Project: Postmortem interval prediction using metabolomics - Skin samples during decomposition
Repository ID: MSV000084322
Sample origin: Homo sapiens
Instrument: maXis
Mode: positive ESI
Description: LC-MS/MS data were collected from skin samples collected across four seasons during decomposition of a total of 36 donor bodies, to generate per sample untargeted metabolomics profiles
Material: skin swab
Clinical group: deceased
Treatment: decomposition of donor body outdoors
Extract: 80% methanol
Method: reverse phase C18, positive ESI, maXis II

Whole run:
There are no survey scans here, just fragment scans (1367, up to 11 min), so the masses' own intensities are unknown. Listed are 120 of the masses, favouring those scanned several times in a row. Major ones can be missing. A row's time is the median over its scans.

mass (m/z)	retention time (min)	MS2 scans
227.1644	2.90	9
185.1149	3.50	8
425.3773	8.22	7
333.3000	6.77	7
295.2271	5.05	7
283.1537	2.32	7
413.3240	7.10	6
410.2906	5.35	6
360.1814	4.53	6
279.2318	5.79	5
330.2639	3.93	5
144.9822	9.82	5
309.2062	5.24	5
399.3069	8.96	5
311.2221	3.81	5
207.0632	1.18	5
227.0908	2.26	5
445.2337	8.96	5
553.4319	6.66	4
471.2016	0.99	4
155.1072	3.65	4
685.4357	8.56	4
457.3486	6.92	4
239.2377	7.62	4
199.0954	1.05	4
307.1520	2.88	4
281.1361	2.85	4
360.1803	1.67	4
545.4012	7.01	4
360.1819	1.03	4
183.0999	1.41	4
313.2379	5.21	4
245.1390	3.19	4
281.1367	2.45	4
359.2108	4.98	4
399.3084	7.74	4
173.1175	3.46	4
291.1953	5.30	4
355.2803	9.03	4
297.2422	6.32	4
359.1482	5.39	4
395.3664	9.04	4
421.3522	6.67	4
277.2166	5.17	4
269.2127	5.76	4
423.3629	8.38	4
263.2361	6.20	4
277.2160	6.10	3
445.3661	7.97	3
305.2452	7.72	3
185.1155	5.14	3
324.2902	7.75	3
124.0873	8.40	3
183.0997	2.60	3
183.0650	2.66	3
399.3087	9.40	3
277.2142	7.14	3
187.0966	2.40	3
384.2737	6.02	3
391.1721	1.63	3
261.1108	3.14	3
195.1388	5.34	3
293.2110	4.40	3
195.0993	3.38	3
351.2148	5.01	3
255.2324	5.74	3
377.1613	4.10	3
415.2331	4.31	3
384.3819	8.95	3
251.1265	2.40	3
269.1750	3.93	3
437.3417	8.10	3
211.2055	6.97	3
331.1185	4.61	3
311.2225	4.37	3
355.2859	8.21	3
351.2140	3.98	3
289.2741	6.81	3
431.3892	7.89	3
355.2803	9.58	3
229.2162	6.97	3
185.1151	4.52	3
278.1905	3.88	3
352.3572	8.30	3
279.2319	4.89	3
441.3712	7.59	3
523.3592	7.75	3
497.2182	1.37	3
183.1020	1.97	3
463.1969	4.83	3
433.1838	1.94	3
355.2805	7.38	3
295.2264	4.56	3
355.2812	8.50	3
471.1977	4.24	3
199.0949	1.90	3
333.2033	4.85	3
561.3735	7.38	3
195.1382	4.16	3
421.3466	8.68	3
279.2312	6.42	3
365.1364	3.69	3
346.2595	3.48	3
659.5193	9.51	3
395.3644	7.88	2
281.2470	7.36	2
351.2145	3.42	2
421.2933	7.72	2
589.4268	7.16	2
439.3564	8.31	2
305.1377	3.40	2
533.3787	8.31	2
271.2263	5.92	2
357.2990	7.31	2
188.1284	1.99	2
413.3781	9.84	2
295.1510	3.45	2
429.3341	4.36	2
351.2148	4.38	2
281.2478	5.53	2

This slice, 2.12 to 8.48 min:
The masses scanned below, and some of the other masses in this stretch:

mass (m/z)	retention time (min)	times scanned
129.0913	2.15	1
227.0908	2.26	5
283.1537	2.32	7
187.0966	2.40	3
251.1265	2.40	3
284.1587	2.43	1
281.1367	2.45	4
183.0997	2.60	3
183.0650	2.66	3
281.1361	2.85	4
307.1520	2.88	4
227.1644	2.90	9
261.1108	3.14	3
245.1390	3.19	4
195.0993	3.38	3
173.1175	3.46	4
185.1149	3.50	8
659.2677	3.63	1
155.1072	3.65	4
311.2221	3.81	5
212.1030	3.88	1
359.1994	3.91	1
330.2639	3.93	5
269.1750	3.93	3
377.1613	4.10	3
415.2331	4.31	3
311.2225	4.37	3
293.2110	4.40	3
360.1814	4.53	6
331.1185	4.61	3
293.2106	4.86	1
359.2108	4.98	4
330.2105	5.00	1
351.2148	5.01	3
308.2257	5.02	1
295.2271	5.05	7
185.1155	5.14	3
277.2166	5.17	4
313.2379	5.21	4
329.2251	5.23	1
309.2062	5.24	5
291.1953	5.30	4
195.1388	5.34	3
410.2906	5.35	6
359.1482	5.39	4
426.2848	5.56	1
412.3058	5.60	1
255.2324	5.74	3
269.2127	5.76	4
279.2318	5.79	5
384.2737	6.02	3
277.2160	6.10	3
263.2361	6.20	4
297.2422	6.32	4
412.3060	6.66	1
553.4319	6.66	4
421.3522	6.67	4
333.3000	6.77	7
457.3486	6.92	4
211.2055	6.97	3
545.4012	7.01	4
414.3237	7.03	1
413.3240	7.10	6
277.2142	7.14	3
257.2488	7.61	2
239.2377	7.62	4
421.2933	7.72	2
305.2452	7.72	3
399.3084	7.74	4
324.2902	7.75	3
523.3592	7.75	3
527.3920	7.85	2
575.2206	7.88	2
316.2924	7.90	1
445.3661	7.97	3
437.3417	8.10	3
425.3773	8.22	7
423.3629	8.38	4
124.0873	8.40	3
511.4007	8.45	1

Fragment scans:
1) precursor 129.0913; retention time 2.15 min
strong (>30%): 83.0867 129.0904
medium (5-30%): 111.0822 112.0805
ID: Likely formula C7H12O2 ([M+H]+, ion C7H13O2+).
Structure candidates for C7H12O2 [M+H]+, most likely first: 5-propyloxolan-2-one, CCCC1CCC(=O)O1 0.15; 3-Methyl-2-hexenoic acid, CCCC(C)=CC(=O)O 0.03; CC1CCC(=O)OC1C 0.03; not listed 0.79
Peaks: 83.0867 = C6H11+ (CH2O2 lost); 111.0822 = C7H11O+ (H2O lost); 129.0904 = precursor

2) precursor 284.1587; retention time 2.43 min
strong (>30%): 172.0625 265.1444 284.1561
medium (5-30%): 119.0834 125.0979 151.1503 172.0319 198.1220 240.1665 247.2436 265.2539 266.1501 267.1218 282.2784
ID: Fragments with one fitting formula: 125.0979 C8H13O+. No formula scored well. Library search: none.

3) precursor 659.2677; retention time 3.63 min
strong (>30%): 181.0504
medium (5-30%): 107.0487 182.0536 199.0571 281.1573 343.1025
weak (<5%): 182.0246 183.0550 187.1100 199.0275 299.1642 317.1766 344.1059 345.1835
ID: Ion formula C34H43O13+; adduct and structure open.
Peaks: 107.0487 = C7H7O+; 181.0504 = C9H9O4+; 187.1100 = C13H15O+; 281.1573 = C12H25O7+; 317.1766 = C19H25O4+; 343.1025 = C15H19O9+

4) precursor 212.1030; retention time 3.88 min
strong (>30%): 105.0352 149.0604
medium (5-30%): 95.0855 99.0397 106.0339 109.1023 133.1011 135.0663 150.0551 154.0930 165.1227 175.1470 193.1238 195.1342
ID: Tentative formulas, best first: C9H14N3O3+, score 0.23. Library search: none.

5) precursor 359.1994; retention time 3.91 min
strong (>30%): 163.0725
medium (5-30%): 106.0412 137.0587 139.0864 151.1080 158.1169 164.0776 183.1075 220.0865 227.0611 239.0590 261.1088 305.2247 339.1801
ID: No formula scored well. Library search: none.

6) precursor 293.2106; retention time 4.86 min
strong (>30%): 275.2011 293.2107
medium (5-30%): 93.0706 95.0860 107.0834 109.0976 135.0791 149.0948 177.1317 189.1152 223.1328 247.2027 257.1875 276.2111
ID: Ion formula C18H29O3+; adduct and structure open.
Peaks: 93.0706 = C7H9+; 95.0860 = C7H11+; 135.0791 = C9H11O+; 149.0948 = C10H13O+; 223.1328 = C13H19O3+ (C5H10 lost); 257.1875 = C18H25O+ (2 H2O lost); 275.2011 = C18H27O2+ (H2O lost); 293.2107 = precursor

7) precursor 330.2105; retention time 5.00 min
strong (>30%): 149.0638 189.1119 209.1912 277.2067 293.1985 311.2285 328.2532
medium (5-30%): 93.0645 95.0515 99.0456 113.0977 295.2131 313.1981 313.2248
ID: Fragments with one fitting formula: 113.0977 C7H13O+, 99.0456 C5H7O2+. No formula scored well. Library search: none.

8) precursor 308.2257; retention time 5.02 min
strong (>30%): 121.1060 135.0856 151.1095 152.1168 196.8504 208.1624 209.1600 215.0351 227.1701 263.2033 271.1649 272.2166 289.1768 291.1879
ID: Losses from the precursor: CH3NO to 263.2033. No formula scored well. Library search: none.

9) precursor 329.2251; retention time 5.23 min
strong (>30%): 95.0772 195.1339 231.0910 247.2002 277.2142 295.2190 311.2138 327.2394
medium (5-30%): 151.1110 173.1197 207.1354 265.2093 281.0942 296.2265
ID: Losses from the precursor: H2O to 311.2138, CH2O2 + H2O to 265.2093. No formula scored well. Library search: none.

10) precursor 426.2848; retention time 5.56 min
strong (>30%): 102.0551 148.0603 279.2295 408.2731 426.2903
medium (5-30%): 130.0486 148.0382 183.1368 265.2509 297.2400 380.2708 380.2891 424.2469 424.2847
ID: Tentative composition C23H40NO6+.
Peaks: 102.0551 = C4H8NO2+; 130.0486 = C5H8NO3+; 148.0382 = C8H6NO2+; 148.0603 = C5H10NO4+; 183.1368 = C11H19O2+; 265.2509 = C18H33O+; 279.2295 = C18H31O2+; 297.2400 = C18H33O3+; 408.2731 = C23H38NO5+ (H2O lost); 426.2903 = precursor

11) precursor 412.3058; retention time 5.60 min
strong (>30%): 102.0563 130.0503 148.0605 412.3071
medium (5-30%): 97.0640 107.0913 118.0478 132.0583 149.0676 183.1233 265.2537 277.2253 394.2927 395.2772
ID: Likely formula C23H41NO5 ([M+H]+, ion C23H42NO5+). Likely class: Carboxylic acids and derivatives.
Peaks: 97.0640 = C6H9O+; 102.0563 = C4H8NO2+; 130.0503 = C5H8NO3+; 148.0605 = C5H10NO4+; 265.2537 = C18H33O+; 394.2927 = C23H40NO4+ (H2O lost); 395.2772 = C23H39O5+ (NH3 lost); 412.3071 = precursor

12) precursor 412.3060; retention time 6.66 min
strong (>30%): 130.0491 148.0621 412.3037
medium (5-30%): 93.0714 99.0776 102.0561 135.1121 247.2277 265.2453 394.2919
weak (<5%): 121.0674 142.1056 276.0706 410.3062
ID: Likely formula C23H41NO5 ([M+H]+, ion C23H42NO5+). Likely class: Carboxylic acids and derivatives.
Peaks: 93.0714 = C7H9+; 102.0561 = C4H8NO2+; 130.0491 = C5H8NO3+; 148.0621 = C5H10NO4+; 247.2277 = C14H31O3+; 394.2919 = C23H40NO4+ (H2O lost); 412.3037 = precursor

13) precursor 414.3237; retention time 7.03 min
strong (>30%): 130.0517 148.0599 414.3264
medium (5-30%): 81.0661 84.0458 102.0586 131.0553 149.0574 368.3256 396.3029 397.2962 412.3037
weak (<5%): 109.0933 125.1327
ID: [M+H]+ of C23H43NO5; a weak lead is Glu-C18:0, CCCCCCCCCCCCCCCCCC(=O)NC(CCC(=O)O)C(=O)O or something close to it. Likely class: Carboxylic acids and derivatives.
Structure candidates for C23H43NO5 [M+H]+, most likely first: Glu-C18:0, CCCCCCCCCCCCCCCCCC(=O)NC(CCC(=O)O)C(=O)O 0.43; not listed 0.57
Peaks: 84.0458 = C4H6NO+; 125.1327 = C9H17+; 130.0517 = C5H8NO3+; 148.0599 = C5H10NO4+; 397.2962 = C23H41O5+ (NH3 lost); 414.3264 = precursor

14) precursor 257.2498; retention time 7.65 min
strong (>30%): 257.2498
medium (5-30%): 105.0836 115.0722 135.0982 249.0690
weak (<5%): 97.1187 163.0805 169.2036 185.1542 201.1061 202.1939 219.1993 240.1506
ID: Ion formula C16H33O2+; adduct and structure open. This scan alone may not settle the call.

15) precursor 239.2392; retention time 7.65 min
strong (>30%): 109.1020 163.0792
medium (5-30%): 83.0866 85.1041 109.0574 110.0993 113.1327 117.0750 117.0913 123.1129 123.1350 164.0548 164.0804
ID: Ion formula C16H31O+; adduct and structure open. This scan alone may not settle the call. Some main peaks are unassigned, so the spectrum may be mixed.

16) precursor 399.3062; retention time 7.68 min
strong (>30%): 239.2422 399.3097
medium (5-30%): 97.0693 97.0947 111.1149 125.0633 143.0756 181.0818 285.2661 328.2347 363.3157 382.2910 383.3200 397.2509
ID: Tentative composition C23H43O5+. This scan alone may not settle the call. Some main peaks are unassigned, so the spectrum may be mixed.

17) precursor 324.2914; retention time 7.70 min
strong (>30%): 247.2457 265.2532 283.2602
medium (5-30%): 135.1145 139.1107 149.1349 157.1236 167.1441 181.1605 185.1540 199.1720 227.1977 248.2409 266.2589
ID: Tentative composition C20H38NO2+.
Peaks: 139.1107 = C9H15O+; 157.1236 = C9H17O2+; 167.1441 = C11H19O+; 181.1605 = C12H21O+; 185.1540 = C11H21O2+; 265.2532 = C18H33O+ (C2H5NO lost); 283.2602 = C18H35O2+ (C2H3N lost)

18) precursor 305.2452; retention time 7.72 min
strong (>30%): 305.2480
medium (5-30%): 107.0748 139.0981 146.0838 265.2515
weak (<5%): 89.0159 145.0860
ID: Tentative composition C18H34NaO2+. This ion alone may not settle the call.

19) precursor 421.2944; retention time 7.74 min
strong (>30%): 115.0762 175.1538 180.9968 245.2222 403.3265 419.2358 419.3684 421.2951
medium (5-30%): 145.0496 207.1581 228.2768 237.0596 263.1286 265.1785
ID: Tentative composition C23H42NaO5+. This ion alone may not settle the call. Some main peaks are unassigned, so the spectrum may be mixed.

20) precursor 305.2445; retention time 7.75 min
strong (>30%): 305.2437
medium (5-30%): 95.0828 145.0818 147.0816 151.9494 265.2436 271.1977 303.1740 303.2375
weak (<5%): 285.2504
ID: Ion formula C18H34NaO2+; adduct and structure open. This ion alone may not settle the call.

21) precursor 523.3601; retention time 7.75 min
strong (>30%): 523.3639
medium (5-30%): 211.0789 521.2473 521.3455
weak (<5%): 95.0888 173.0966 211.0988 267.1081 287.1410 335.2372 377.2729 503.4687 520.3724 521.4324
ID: Ion formula C28H52NaO7+; adduct and structure open. This ion alone may not settle the call.

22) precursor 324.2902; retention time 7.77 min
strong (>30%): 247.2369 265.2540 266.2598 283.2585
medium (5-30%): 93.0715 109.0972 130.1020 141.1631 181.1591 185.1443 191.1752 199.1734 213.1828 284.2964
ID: Tentative composition C20H38NO2+. This scan alone may not settle the call. Some main peaks are unassigned, so the spectrum may be mixed.

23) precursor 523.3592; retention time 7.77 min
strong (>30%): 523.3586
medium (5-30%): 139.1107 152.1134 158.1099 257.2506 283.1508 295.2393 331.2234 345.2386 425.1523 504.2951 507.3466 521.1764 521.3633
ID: Ion formula C28H52NaO7+; adduct and structure open. This ion alone may not settle the call.

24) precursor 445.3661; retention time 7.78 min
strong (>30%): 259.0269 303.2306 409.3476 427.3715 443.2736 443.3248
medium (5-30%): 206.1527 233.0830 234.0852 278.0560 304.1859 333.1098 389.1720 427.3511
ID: Tentative composition C29H49O3+. Some main peaks are unassigned, so the spectrum may be mixed.

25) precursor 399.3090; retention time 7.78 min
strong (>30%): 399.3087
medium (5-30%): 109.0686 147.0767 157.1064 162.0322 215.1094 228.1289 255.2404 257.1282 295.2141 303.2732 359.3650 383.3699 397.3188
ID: Tentative composition C23H43O5+. This scan alone may not settle the call.

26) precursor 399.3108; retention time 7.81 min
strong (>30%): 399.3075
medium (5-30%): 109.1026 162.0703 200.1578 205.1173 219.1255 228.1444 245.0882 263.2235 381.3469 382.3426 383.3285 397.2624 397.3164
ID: Tentative composition C23H43O5+. This scan alone may not settle the call.

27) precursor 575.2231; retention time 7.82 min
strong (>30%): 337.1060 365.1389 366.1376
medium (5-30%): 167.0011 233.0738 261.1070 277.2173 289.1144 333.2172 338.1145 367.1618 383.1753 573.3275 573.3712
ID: Likely formula C31H36O9 ([M+Na]+, ion C31H36NaO9+). This scan alone may not settle the call.
Peaks: 261.1070 = C13H18NaO4+; 277.2173 = C18H29O2+; 333.2172 = C22H30NaO+

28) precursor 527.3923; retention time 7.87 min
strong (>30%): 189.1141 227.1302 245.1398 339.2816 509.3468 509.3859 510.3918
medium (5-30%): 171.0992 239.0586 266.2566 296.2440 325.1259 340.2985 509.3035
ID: Ion formula C30H55O7+; adduct and structure open. This scan alone may not settle the call.

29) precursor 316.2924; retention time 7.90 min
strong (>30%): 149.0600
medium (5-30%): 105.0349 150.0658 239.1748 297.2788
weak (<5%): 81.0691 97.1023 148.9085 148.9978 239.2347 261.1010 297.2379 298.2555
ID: Ion formula C19H39O3+; adduct and structure open. What was isolated is the M+1 isotope of that ion.

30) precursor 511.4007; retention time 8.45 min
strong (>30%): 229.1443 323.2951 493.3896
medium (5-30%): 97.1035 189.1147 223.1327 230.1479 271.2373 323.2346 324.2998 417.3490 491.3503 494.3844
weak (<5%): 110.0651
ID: Likely formula C30H54O6 ([M+H]+, ion C30H55O6+). Likely class: Fatty Acyls.
Structure candidates for C30H54O6 [M+H]+, most likely first: CCCCCCCCC=CCCCCCCCC(=O)OCC(C)OC(=O)CCCCCCCC(=O)O (in silico) 0.05; CCCCCCCCC=CCCCCCCCC(=O)OCCCOC(=O)CCCCCCCC(=O)O (in silico) 0.05; CCCCCCCCC=CCCCCCCCC(=O)OC(C)COC(=O)CCCCCCCC(=O)O (in silico) 0.04; not listed 0.86
Peaks: 223.1327 = C13H19O3+; 229.1443 = C12H21O4+; 323.2951 = C21H39O2+; 493.3896 = C30H53O5+ (H2O lost)

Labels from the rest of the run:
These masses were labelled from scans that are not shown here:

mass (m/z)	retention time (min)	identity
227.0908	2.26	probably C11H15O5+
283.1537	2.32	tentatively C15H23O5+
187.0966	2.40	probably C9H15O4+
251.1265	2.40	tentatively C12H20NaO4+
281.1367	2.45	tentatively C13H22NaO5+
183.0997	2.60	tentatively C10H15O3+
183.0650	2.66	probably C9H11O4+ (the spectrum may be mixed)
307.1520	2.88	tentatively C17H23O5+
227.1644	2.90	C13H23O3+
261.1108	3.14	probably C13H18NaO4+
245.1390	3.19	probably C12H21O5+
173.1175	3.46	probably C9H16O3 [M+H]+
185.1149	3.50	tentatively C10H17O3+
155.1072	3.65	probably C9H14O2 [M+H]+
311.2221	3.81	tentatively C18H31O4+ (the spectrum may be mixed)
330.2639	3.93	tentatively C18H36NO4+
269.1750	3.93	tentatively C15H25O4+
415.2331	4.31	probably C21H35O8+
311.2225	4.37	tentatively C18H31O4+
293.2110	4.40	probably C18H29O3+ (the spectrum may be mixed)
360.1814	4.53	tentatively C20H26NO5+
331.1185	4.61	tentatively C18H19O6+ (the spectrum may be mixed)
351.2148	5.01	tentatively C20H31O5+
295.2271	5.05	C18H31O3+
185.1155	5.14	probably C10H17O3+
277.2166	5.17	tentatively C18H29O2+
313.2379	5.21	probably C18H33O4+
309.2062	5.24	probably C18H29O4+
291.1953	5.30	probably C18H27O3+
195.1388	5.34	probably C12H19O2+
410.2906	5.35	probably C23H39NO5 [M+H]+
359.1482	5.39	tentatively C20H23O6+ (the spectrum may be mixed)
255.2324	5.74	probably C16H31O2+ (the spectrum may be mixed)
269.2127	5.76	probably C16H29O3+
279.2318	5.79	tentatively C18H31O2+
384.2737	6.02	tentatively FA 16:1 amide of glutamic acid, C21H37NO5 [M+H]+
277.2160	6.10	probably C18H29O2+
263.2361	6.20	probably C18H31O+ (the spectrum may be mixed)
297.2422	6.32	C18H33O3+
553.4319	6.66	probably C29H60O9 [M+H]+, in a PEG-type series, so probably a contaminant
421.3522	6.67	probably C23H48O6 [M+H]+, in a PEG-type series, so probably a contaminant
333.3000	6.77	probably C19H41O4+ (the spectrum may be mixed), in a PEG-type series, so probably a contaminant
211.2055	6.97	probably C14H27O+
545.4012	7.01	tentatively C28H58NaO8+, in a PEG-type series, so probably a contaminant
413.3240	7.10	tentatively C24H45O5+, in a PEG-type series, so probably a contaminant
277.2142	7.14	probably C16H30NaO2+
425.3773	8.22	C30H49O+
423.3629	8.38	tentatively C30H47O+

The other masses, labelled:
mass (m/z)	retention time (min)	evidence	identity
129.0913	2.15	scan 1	probably C7H12O2 [M+H]+
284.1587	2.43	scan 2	not assigned
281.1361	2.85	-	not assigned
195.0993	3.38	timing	probably [M+Na]+ of the molecule that gives 173.1175 (C9H16O3)
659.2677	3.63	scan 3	C34H43O13+
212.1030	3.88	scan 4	not assigned
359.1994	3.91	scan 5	not assigned
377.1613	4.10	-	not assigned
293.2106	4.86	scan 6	C18H29O3+
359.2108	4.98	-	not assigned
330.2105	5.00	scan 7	not assigned
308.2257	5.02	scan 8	not assigned
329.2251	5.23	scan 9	not assigned
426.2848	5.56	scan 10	tentatively C23H40NO6+
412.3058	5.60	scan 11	probably C23H41NO5 [M+H]+
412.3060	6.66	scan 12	probably C23H41NO5 [M+H]+
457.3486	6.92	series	likely an ethoxylated polymer, one of a series with steps of C2H4O
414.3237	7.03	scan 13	tentatively Glu-C18:0 or an isomer, C23H43NO5 [M+H]+
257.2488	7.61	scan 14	probably C16H33O2+
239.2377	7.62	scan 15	probably C16H31O+ (the spectrum may be mixed)
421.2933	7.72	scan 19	tentatively C23H42NaO5+ (the spectrum may be mixed)
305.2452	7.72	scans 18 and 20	tentatively C18H34NaO2+
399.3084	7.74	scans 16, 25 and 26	tentatively C23H43O5+ (the spectrum may be mixed)
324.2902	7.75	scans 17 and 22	tentatively C20H38NO2+
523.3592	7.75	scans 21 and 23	probably C28H52NaO7+
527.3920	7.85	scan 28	probably C30H55O7+
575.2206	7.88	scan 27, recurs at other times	probably C31H36O9 [M+Na]+ (perhaps background, or a peak's tail)
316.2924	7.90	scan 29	perhaps an isotope peak of C19H39O3+
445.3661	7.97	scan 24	tentatively C29H49O3+ (the spectrum may be mixed)
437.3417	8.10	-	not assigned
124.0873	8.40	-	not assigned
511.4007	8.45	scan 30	probably C30H54O6 [M+H]+

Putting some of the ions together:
- At 3.46 min, 2 masses probably come from one molecule, C9H16O3: 173.1175 [M+H]+ and 195.0993 [M+Na]+.